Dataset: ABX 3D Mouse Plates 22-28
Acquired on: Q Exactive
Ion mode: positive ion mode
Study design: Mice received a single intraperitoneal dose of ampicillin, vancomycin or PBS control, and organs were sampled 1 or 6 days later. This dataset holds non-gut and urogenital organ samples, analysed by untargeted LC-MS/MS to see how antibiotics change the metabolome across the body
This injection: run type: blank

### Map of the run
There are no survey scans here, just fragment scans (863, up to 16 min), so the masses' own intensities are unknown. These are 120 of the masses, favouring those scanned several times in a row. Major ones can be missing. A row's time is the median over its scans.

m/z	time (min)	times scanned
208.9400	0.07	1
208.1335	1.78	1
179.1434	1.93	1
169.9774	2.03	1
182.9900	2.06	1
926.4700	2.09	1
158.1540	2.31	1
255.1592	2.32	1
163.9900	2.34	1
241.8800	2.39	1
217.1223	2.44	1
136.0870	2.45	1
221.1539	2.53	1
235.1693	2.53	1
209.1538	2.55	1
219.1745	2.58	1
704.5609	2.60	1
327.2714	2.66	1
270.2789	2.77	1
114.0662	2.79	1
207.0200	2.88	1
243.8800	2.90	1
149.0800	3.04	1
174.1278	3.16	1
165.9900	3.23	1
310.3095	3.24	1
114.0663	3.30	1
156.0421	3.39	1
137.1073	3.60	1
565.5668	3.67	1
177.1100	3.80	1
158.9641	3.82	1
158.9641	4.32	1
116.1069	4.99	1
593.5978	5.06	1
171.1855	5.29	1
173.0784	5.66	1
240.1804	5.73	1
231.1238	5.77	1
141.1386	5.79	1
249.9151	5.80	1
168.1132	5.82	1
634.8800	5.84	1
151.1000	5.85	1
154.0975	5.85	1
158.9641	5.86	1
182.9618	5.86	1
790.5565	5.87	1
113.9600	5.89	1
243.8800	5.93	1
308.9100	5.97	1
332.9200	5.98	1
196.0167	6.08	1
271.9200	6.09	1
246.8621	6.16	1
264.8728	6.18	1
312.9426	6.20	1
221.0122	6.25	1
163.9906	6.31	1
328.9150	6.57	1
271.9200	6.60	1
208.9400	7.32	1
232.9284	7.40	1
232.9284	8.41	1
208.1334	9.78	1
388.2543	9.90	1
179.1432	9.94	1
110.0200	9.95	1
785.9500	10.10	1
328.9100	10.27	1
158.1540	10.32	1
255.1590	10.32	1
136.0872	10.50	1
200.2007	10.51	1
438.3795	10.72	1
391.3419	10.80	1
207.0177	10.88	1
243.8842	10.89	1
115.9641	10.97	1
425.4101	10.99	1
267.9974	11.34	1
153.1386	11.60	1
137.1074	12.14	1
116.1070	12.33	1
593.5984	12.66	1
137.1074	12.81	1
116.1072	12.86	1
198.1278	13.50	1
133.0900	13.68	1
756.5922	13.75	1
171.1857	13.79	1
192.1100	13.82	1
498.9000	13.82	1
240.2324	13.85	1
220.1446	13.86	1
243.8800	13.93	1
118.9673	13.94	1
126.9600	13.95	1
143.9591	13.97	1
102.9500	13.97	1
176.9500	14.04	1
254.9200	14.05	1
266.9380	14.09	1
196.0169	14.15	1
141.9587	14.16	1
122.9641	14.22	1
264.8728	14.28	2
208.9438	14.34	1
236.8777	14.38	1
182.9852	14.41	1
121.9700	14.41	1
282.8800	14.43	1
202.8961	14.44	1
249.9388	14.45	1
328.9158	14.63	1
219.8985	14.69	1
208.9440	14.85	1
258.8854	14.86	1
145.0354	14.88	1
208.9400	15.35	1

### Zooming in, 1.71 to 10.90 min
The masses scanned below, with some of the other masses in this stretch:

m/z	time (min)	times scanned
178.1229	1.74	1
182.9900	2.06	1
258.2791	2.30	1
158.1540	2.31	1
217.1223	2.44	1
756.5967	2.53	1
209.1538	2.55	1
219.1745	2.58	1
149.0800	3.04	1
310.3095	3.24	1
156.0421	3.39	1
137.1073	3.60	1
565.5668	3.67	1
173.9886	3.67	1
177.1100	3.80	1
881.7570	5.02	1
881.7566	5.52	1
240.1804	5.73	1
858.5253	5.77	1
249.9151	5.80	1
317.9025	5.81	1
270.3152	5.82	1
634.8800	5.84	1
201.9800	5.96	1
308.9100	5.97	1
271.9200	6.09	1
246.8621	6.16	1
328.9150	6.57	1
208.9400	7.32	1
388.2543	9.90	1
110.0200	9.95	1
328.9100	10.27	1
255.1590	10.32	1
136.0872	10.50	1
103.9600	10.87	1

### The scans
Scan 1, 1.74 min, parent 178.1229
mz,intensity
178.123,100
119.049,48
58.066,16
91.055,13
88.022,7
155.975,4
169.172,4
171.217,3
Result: Ion formula C11H16NO+; adduct and structure open. (p = 1.00).
Ranked candidates for C11H16NO [M]+: 18% (3-formylphenyl)methyl-trimethylazanium, C[N+](C)(C)Cc1cccc(C=O)c1 | 18% (2-formylphenyl)methyl-trimethylazanium, C[N+](C)(C)Cc1ccccc1C=O | 16% trimethyl(phenacyl)azanium, C[N+](C)(C)CC(=O)c1ccccc1 | 4% (4-formylphenyl)methyl-trimethylazanium, C[N+](C)(C)Cc1ccc(C=O)cc1 | 44% something else
Peaks: 58.066 = C3H8N+ (C8H8O lost) | 91.055 = C7H7+ (C4H9NO lost) | 119.049 = C8H7O+ (C3H9N lost) | 178.123 = precursor

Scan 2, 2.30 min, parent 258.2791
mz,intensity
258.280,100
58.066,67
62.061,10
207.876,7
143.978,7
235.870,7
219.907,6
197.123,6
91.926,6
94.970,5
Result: Ion formula C16H36NO+; adduct and structure open. (p = 0.96).
Peaks: 58.066 = C3H8N+ | 62.061 = C2H8NO+ (C14H28 lost) | 258.280 = precursor

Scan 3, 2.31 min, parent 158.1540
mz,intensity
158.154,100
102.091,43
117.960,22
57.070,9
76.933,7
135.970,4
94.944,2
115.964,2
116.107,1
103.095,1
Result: C9H20NO+; most likely C9H19NO as [M+H]+. No structure assigned. (p = 0.91).
Peaks: 57.070 = C4H9+ (C5H11NO lost) | 102.091 = C5H12NO+ (C4H8 lost) | 158.154 = precursor

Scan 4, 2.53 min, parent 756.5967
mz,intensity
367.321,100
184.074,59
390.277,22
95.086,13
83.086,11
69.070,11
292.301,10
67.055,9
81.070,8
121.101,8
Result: Tentative formulas, best first: C43H82NO9+ 0.69. If right, neutral C43H81NO9, [M+H]+. Under C43H82NO9+: assigned ions: 367.321 C23H43O3+, 292.301 C20H38N+, 121.101 C9H13+, 95.086 C7H11+, 83.086 C6H11+, 81.070 C6H9+, 69.070 C5H9+, 67.055 C5H7+. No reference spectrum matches.

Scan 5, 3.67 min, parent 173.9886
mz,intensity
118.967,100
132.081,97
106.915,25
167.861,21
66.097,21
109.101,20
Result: No formula scored well. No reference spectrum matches.

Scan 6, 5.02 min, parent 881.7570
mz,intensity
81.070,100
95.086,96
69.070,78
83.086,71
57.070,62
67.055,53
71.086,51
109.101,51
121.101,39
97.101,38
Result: C55H102NaO6+; most likely C55H102O6 as [M+Na]+. No structure assigned. (p = 0.89).
Peaks: 57.070 = C4H9+ | 67.055 = C5H7+ | 69.070 = C5H9+ | 71.086 = C5H11+ | 81.070 = C6H9+ | 83.086 = C6H11+ | 95.086 = C7H11+ | 97.101 = C7H13+ | 109.101 = C8H13+ | 121.101 = C9H13+

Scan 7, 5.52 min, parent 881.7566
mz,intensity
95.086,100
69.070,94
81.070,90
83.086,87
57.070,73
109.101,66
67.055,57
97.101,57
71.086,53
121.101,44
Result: C55H102NaO6+; most likely C55H102O6 as [M+Na]+. No structure assigned. (p = 0.89). Likely class: Glycerolipids.
Peaks: 57.070 = C4H9+ | 67.055 = C5H7+ | 69.070 = C5H9+ | 71.086 = C5H11+ | 81.070 = C6H9+ | 83.086 = C6H11+ | 95.086 = C7H11+ | 97.101 = C7H13+ | 109.101 = C8H13+ | 121.101 = C9H13+

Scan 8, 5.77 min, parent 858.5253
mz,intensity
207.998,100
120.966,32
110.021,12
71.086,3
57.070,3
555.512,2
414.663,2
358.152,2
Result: C46H78NNaO10P+; most likely C46H78NO10P as [M+Na]+. No structure assigned. (p = 0.83). Likely class: Glycerophospholipids.
Peaks: 110.021 = C3H5NNaO2+ | 207.998 = C3H8NNaO6P+

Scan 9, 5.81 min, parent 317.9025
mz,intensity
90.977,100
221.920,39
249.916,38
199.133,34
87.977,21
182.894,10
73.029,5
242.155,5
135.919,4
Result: Likely inorganic or metal-containing ion. (p = 0.80)

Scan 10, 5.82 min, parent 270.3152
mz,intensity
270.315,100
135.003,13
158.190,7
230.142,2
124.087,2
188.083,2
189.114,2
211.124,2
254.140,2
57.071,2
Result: Ion formula probably C18H40N+.

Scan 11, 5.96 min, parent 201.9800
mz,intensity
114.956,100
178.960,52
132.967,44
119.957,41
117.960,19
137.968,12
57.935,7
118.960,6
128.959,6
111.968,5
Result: Likely inorganic or metal-containing ion. (p = 0.80)

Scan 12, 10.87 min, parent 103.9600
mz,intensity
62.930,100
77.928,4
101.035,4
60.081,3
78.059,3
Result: Likely inorganic or metal-containing ion. A better scan would help confirm this. (p = 0.78)

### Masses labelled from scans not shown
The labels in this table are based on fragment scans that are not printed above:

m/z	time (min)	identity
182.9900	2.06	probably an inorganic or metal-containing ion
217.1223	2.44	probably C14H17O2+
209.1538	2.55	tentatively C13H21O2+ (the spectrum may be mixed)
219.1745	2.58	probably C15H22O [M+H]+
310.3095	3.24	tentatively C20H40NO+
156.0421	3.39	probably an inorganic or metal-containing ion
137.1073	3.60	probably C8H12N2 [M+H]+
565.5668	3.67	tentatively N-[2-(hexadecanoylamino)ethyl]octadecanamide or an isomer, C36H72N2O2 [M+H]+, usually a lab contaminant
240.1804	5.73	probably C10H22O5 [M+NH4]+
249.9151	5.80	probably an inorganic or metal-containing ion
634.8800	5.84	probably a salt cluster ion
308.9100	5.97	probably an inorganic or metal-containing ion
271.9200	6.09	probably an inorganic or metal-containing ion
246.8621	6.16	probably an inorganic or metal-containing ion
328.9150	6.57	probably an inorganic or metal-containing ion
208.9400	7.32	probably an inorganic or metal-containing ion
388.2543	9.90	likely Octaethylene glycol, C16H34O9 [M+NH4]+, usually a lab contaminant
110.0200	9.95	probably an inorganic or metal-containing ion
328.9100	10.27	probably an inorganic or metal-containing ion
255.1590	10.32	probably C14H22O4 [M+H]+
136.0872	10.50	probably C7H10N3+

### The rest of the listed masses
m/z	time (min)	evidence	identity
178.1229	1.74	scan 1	C11H16NO+
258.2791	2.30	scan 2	C16H36NO+
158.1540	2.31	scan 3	probably C9H19NO [M+H]+
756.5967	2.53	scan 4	not assigned
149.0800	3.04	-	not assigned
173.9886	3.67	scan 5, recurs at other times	not assigned (perhaps background, or a peak's tail)
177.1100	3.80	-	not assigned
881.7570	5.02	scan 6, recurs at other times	probably C55H102O6 [M+Na]+ (perhaps background, or a peak's tail)
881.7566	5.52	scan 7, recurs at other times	probably C55H102O6 [M+Na]+ (perhaps background, or a peak's tail)
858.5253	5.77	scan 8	probably C46H78NO10P [M+Na]+
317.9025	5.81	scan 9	probably an inorganic or metal-containing ion
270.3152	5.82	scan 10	tentatively C18H40N+
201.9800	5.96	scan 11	probably an inorganic or metal-containing ion
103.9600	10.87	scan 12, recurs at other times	probably an inorganic or metal-containing ion (perhaps background, or a peak's tail)